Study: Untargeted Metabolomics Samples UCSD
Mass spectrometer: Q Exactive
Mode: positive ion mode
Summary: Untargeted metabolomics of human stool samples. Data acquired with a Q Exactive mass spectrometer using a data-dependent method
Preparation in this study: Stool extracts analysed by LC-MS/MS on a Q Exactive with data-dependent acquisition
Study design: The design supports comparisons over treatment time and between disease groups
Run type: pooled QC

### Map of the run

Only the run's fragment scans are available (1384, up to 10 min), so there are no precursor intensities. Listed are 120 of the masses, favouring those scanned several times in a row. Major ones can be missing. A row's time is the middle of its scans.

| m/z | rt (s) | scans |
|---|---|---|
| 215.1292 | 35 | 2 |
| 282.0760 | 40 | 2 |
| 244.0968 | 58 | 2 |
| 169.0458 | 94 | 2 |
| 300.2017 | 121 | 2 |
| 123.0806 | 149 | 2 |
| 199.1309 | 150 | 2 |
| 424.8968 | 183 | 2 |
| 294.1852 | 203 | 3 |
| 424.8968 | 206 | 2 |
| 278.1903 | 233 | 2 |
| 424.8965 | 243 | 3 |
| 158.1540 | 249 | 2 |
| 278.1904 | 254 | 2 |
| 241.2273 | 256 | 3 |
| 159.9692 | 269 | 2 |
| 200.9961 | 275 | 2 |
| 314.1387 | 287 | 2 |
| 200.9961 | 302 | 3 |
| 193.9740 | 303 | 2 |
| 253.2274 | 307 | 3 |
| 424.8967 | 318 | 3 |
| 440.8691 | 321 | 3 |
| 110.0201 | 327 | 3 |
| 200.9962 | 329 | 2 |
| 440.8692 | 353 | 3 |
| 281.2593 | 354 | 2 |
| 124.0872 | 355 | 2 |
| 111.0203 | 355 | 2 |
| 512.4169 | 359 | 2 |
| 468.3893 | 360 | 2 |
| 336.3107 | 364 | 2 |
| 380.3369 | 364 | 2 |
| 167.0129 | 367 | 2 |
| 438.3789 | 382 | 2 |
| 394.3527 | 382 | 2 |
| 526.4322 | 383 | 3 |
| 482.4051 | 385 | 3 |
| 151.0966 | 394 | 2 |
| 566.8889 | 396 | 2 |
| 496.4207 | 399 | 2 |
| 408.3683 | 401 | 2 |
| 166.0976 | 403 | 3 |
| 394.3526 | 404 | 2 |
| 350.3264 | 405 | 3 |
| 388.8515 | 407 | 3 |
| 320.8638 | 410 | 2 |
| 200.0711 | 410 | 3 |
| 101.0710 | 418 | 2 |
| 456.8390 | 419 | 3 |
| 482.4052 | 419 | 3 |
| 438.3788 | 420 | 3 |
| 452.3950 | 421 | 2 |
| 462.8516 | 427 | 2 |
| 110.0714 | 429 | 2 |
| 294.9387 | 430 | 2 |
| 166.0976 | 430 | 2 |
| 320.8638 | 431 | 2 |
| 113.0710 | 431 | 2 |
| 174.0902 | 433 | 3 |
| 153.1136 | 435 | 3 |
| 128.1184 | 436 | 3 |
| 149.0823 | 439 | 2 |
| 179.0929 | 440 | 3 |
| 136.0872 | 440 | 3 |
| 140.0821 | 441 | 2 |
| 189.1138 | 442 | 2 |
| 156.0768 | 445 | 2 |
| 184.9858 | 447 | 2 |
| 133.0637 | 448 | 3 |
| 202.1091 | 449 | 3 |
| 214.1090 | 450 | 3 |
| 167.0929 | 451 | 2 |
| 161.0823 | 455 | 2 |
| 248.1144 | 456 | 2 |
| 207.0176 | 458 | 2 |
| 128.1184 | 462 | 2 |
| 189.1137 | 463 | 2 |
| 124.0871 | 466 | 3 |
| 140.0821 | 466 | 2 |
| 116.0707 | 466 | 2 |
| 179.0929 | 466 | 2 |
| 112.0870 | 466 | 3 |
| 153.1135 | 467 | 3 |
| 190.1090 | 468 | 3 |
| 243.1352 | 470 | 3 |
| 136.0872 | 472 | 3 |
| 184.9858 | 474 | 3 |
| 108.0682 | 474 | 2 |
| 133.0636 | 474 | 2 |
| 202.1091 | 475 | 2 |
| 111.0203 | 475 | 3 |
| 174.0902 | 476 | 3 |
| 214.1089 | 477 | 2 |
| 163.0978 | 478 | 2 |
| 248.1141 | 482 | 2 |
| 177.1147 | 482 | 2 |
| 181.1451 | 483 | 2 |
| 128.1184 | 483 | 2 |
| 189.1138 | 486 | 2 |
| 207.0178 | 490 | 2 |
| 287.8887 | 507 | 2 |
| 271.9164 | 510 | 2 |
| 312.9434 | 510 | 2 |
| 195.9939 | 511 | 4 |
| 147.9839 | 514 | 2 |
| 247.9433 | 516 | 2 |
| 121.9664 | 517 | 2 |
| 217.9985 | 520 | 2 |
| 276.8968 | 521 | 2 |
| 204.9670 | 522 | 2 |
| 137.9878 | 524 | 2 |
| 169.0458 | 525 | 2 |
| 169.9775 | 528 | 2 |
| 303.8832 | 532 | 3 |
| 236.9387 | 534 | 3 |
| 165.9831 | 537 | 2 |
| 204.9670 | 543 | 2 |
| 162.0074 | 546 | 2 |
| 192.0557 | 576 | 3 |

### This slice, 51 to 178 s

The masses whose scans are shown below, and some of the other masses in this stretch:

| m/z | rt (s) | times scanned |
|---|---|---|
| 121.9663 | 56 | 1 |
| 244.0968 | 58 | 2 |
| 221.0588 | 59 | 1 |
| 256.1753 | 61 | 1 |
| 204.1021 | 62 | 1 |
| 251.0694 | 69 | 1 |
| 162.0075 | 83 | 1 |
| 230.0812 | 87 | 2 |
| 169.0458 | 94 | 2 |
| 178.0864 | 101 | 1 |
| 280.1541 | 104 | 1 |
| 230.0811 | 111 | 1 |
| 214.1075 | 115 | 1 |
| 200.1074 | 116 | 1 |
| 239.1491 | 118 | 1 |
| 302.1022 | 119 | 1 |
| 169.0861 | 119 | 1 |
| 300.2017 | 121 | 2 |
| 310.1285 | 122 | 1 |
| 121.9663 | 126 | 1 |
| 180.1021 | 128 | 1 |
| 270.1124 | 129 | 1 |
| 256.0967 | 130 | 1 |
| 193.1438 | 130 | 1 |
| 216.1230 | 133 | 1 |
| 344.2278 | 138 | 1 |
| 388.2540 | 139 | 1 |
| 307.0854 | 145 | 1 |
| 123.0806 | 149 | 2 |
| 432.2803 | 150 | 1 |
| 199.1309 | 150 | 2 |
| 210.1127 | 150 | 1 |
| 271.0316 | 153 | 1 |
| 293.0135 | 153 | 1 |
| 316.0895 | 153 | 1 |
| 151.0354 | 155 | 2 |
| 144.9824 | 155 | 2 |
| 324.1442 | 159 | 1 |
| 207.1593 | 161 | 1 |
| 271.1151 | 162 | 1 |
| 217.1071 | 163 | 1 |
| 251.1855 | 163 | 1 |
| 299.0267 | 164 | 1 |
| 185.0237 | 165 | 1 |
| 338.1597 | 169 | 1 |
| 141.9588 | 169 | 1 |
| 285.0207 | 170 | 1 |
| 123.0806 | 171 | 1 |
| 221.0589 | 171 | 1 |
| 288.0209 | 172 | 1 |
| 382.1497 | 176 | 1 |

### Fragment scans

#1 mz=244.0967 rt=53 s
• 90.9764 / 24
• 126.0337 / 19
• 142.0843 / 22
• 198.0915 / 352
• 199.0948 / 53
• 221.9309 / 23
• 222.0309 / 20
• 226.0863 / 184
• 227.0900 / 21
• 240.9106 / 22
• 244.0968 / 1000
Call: C14H14NO3+; most likely C14H13NO3 as [M+H]+. No structure assigned.
Assigned peaks: 198.0915 C13H12NO+; 226.0863 C14H12NO2+; 244.0968 C14H14NO3+ precursor

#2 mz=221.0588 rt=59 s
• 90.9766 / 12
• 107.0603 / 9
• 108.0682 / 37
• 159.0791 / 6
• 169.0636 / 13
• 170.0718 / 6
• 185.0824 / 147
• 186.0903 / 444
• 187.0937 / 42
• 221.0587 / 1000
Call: C10H10ClN4+; most likely C10H9ClN4 as [M+H]+. No structure assigned.
Assigned peaks: 185.0824 C10H9N4+; 186.0903 C10H10N4+•; 221.0587 C10H10ClN4+ precursor
Candidates for C10H9ClN4 [M+H]+, with the chance of each: 0.26 4-N-(6-chloropyridazin-3-yl)benzene-1,4-diamine, Nc1ccc(Nc2ccc(Cl)nn2)cc1; 0.04 4-N-(5-chloropyrimidin-2-yl)benzene-1,4-diamine, Nc1ccc(Nc2ncc(Cl)cn2)cc1; 0.03 Nc1ccc(Nc2nccc(Cl)n2)cc1 (in silico); 0.67 none of these

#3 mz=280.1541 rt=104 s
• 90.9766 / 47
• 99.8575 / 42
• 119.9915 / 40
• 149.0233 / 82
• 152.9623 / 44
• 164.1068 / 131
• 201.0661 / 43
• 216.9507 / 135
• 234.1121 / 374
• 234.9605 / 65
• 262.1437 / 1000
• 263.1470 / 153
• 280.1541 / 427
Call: Composition C15H22NO4+; not identified further.
Assigned peaks: 149.0233 C8H5O3+; 164.1068 C10H14NO+; 234.1121 C13H16NO3+; 262.1437 C15H20NO3+; 280.1541 C15H22NO4+ precursor

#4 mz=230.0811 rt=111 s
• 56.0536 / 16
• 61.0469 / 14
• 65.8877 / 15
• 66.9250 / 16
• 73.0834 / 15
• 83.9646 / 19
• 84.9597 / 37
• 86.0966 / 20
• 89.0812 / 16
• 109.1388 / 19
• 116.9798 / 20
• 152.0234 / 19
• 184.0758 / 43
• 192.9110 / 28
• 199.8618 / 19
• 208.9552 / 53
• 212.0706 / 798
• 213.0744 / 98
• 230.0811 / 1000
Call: C13H12NO3+; most likely C13H11NO3 as [M+H]+. No structure assigned.
Assigned peaks: 184.0758 C12H10NO+; 212.0706 C13H10NO2+; 230.0811 C13H12NO3+ precursor

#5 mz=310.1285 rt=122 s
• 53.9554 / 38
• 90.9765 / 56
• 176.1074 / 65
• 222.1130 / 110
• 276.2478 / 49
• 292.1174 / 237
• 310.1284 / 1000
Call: Ion formula probably C15H20NO6+.
Assigned peaks: 176.1074 C11H14NO+; 222.1130 C12H16NO3+; 292.1174 C15H18NO5+; 310.1284 C15H20NO6+ precursor

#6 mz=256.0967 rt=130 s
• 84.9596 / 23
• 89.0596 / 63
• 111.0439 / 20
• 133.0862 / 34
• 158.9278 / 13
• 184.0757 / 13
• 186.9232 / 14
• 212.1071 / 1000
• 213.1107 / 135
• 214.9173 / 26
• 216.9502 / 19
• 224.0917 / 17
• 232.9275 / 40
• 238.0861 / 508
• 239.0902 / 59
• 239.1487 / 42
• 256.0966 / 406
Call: C15H14NO3+; most likely C15H13NO3 as [M+H]+. No structure assigned.
Assigned peaks: 212.1071 C14H14NO+; 238.0861 C15H12NO2+; 256.0966 C15H14NO3+ precursor

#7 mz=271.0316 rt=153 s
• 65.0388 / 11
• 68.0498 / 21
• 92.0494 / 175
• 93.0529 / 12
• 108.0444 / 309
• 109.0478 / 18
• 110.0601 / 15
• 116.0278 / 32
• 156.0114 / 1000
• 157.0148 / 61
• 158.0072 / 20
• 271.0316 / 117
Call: Putatively sulfamethizole (C9H10N4O2S2, [M+H]+): Cc1nnc(NS(=O)(=O)c2ccc(N)cc2)s1.
Assigned peaks: 92.0494 C6H6N+ from *c1ccc(N)cc1; 108.0444 C6H6NO+; 116.0278 C3H6N3S+; 156.0114 C6H6NO2S+ from *S(=O)(=O)c1ccc(N)cc1; 271.0316 C9H11N4O2S2+ precursor

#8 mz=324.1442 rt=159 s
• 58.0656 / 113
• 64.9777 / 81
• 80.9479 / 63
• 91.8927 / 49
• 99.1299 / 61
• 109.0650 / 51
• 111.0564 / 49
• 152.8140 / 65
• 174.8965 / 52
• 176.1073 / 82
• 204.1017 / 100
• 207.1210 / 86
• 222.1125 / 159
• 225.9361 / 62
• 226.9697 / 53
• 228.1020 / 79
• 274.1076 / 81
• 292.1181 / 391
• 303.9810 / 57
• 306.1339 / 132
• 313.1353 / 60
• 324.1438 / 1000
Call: Ion formula probably C16H22NO6+.
Assigned peaks: 58.0656 C3H8N+; 109.0650 C7H9O+; 176.1073 C11H14NO+; 204.1017 C12H14NO2+; 222.1125 C12H16NO3+; 228.1020 C14H14NO2+; 274.1076 C15H16NO4+; 292.1181 C15H18NO5+; 306.1339 C16H20NO5+; 324.1438 C16H22NO6+ precursor
Candidates for C16H21NO6 [M+H]+, with the chance of each: 0.14 COC1OC2COC(c3ccccc3)OC2C(NC(C)=O)C1O; 0.04 COCCN1C(=O)CC(C(=O)O)C1c1ccc(OC)c(OC)c1; 0.82 none of these

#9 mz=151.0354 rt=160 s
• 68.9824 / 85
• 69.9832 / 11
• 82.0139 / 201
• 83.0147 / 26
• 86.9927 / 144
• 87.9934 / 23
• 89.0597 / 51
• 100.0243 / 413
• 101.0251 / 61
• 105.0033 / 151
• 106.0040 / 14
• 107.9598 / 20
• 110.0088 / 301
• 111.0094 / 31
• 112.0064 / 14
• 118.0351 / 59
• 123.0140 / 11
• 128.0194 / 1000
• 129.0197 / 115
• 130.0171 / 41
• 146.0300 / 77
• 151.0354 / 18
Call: Reads as magnesium adduct ion (MgC5H7N2O2+).

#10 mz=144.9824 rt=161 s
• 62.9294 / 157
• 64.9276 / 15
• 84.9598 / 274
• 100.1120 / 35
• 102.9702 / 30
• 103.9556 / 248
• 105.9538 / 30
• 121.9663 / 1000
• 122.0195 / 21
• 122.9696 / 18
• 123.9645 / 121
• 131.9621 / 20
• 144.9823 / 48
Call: Reads as inorganic or metal-containing ion.

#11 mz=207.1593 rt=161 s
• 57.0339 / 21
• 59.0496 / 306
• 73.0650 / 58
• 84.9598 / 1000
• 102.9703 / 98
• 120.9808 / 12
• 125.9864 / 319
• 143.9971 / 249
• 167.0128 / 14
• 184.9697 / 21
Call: C10H23O4+; most likely C10H22O4 as [M+H]+. No structure assigned. Much of the strong signal is not assigned to this ion.

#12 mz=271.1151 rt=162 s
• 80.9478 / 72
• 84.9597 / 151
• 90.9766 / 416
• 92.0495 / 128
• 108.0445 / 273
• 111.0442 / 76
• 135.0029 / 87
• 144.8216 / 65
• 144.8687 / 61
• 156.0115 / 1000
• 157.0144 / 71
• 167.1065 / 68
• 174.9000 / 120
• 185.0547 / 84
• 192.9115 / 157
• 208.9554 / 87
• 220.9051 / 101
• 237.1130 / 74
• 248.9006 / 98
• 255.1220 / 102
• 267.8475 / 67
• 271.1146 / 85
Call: Ion formula probably C11H20NaO6+. Another ion of the same compound would help confirm this. Much of the strong signal is not assigned to this ion.

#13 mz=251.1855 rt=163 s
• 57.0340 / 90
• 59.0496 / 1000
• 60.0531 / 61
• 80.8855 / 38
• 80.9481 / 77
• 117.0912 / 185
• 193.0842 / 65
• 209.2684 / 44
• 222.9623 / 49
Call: Tentatively Tetrapropylene glycol, CC(O)COC(C)COC(C)COC(C)CO (C12H26O5, [M+H]+). Class: Organooxygen compounds.
Assigned peaks: 57.0340 C3H5O+; 59.0496 C3H7O+; 117.0912 C6H13O2+
Candidates for C12H26O5 [M+H]+, with the chance of each: 0.51 Tetrapropylene glycol, CC(O)COC(C)COC(C)COC(C)CO; 0.07 CC(O)COCC(C)OC(C)COCC(C)O; 0.06 1-[2-[2-(2-hydroxypropoxy)propoxy]propoxy]propan-2-ol, CC(O)COCC(C)OCC(C)OCC(C)O; 0.04 3-[3-[3-(3-hydroxypropoxy)propoxy]propoxy]propan-1-ol, OCCCOCCCOCCCOCCCO; 0.32 none of these

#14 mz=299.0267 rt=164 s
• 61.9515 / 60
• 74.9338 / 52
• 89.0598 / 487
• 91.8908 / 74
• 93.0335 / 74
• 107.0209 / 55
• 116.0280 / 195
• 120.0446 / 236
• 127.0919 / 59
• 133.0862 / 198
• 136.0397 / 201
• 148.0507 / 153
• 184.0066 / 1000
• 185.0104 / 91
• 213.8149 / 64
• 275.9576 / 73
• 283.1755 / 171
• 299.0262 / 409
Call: C10H11N4O3S2+; most likely C10H10N4O3S2 as [M+H]+. No structure assigned. Class: Benzene and substituted derivatives.
Assigned peaks: 93.0335 C6H5O+; 116.0280 C3H6N3S+; 120.0446 C7H6NO+; 136.0397 C7H6NO2+; 148.0507 C7H6N3O+; 184.0066 C7H6NO3S+; 299.0262 C10H11N4O3S2+ precursor
Candidates for C10H10N4O3S2 [M+H]+, with the chance of each: 0.16 Cc1nnc(NS(=O)(=O)c2ccc(NC=O)cc2)s1 (in silico); 0.04 CN(c1nncs1)S(=O)(=O)c1ccc(NC=O)cc1 (in silico); 0.80 none of these

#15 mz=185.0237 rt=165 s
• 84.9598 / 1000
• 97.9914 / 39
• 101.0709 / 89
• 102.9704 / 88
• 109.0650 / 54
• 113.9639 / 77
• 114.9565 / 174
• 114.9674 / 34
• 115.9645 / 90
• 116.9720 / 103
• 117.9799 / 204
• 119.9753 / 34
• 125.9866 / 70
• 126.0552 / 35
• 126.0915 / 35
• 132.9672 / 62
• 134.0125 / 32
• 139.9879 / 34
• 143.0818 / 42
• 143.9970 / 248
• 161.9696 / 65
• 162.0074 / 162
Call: Reads as inorganic or metal-containing ion.

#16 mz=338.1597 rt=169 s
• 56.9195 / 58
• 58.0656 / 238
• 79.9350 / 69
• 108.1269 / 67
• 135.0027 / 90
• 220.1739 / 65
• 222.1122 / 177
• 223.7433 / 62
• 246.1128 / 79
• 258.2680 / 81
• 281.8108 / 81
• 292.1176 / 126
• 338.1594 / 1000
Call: Ion formula probably C17H24NO6+.
Assigned peaks: 58.0656 C3H8N+; 222.1122 C12H16NO3+; 246.1128 C14H16NO3+; 292.1176 C15H18NO5+; 338.1594 C17H24NO6+ precursor

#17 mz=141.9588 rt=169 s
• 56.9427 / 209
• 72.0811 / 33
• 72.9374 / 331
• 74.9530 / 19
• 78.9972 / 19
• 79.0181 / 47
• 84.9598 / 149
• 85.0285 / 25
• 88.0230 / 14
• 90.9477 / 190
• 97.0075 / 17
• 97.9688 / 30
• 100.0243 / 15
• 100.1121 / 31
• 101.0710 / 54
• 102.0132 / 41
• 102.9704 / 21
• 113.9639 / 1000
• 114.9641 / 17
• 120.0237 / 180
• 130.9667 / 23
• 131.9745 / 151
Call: Reads as inorganic or metal-containing ion.

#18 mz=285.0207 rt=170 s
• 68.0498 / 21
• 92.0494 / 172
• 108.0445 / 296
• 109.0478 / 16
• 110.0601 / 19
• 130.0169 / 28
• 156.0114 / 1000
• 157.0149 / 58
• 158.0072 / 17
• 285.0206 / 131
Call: [M+H]+ of Sulfachloropyridazine (C10H9ClN4O2S); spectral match. Nc1ccc(S(=O)(=O)Nc2ccc(Cl)nn2)cc1 Could also be Sulfaclozine (Nc1ccc(S(=O)(=O)Nc2cncc(Cl)n2)cc1).
Assigned peaks: 92.0494 C6H6N+; 108.0445 C6H6NO+; 110.0601 C6H8NO+; 130.0169 C4H5ClN3+; 156.0114 C6H6NO2S+; 285.0206 C10H10ClN4O2S+ precursor

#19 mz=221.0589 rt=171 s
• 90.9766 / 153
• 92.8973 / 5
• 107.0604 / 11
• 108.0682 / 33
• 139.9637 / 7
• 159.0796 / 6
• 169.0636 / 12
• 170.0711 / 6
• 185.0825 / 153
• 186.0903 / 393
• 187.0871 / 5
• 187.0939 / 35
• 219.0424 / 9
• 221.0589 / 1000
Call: C10H10ClN4+; most likely C10H9ClN4 as [M+H]+. No structure assigned.
Assigned peaks: 185.0825 C10H9N4+; 186.0903 C10H10N4+•; 221.0589 C10H10ClN4+ precursor
Candidates for C10H9ClN4 [M+H]+, with the chance of each: 0.07 4-N-(6-chloropyridazin-3-yl)benzene-1,4-diamine, Nc1ccc(Nc2ccc(Cl)nn2)cc1; 0.06 Nc1ccc(Nc2nccc(Cl)n2)cc1 (in silico); 0.06 4-N-(5-chloropyrimidin-2-yl)benzene-1,4-diamine, Nc1ccc(Nc2ncc(Cl)cn2)cc1; 0.81 none of these

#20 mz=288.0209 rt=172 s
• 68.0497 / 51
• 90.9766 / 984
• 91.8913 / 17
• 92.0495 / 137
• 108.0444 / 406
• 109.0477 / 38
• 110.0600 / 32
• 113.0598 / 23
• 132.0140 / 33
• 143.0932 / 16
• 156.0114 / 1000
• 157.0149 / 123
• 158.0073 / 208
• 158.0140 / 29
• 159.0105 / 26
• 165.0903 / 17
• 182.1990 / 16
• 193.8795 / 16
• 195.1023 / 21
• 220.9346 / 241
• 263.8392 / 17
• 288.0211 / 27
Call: Tentatively Cc1onc(NS(=O)(=O)c2ccc(N)cc2)c1Cl (C10H10ClN3O3S, [M+H]+).

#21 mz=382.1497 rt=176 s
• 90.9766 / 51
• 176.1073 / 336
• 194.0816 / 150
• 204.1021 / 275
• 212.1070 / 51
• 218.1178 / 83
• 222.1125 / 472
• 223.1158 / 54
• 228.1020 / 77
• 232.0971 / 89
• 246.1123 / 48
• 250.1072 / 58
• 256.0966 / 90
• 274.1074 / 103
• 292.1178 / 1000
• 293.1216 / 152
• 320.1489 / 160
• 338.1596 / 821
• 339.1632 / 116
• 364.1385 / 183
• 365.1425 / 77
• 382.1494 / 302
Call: Composition C18H24NO8+; not identified further.
Assigned peaks: 176.1073 C11H14NO+; 194.0816 C10H12NO3+; 204.1021 C12H14NO2+; 212.1070 C14H14NO+; 218.1178 C13H16NO2+; 222.1125 C12H16NO3+; 228.1020 C14H14NO2+; 232.0971 C13H14NO3+; 246.1123 C14H16NO3+; 250.1072 C13H16NO4+; 256.0966 C15H14NO3+; 274.1074 C15H16NO4+; 292.1178 C15H18NO5+; 320.1489 C17H22NO5+; 338.1596 C17H24NO6+; 364.1385 C18H22NO7+; 382.1494 C18H24NO8+ precursor

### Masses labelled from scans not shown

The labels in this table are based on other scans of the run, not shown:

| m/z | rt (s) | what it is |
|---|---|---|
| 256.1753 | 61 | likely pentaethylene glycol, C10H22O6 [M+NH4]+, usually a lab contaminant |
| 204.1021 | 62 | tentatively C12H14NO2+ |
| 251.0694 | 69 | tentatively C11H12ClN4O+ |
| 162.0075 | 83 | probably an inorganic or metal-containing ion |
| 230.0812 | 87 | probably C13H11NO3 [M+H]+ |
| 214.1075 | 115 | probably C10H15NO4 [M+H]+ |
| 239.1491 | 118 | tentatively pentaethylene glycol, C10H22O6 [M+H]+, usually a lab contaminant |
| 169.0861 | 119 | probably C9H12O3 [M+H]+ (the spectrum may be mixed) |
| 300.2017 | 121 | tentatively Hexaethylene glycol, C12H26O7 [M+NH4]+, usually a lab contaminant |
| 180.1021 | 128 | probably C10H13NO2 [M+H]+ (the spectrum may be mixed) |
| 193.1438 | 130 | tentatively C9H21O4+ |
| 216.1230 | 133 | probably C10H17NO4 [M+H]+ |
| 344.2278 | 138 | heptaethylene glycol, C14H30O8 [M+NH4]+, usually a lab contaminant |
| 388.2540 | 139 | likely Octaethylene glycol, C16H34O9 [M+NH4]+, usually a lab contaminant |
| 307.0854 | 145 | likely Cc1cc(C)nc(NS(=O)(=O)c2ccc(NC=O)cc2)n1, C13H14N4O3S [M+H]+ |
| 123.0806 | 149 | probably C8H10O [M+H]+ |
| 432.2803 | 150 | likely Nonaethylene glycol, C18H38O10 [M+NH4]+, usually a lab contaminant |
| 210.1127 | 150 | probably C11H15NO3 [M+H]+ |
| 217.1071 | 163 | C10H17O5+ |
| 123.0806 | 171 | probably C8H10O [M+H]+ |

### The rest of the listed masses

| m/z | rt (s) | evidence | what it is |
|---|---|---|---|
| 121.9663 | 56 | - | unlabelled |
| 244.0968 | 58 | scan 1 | probably C14H13NO3 [M+H]+ |
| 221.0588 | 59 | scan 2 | probably C10H9ClN4 [M+H]+ |
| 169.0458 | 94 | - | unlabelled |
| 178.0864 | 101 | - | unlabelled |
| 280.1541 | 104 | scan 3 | C15H22NO4+ |
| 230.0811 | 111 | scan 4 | probably C13H11NO3 [M+H]+ |
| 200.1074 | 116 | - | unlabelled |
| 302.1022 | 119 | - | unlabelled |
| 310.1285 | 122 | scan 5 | tentatively C15H20NO6+ |
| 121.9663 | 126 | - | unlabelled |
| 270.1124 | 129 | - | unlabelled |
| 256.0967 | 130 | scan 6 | probably C15H13NO3 [M+H]+ |
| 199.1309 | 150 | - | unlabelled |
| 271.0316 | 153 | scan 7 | putatively sulfamethizole, C9H10N4O2S2 [M+H]+, often an added standard |
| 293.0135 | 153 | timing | probably [M+Na]+ of the molecule that gives 271.0316 (putatively sulfamethizole), often an added standard |
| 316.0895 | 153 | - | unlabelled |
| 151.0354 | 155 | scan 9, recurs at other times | probably a magnesium adduct ion (perhaps background, or a peak's tail) |
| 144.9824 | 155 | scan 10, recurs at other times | probably an inorganic or metal-containing ion (perhaps background, or a peak's tail) |
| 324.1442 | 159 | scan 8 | tentatively C16H22NO6+ |
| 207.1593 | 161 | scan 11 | probably C10H22O4 [M+H]+ (the spectrum may be mixed) |
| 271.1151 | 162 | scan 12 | tentatively C11H20NaO6+ (the spectrum may be mixed) |
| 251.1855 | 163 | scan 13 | tentatively Tetrapropylene glycol, C12H26O5 [M+H]+, usually a lab contaminant |
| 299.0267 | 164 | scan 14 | probably C10H10N4O3S2 [M+H]+ |
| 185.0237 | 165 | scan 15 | probably an inorganic or metal-containing ion |
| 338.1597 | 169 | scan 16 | tentatively C17H24NO6+ |
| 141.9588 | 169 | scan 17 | probably an inorganic or metal-containing ion |
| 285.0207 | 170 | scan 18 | putatively Sulfachloropyridazine or an isomer, C10H9ClN4O2S [M+H]+, often an added standard |
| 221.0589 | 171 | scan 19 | probably C10H9ClN4 [M+H]+ |
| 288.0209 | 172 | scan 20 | tentatively Cc1onc(NS(=O)(=O)c2ccc(N)cc2)c1Cl, C10H10ClN3O3S [M+H]+, often an added standard |
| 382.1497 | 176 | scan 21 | C18H24NO8+ |

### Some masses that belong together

- At 153 s, 2 masses probably come from one molecule, putatively sulfamethizole (C9H10N4O2S2), often an added standard: 271.0316 [M+H]+ and 293.0135 [M+Na]+.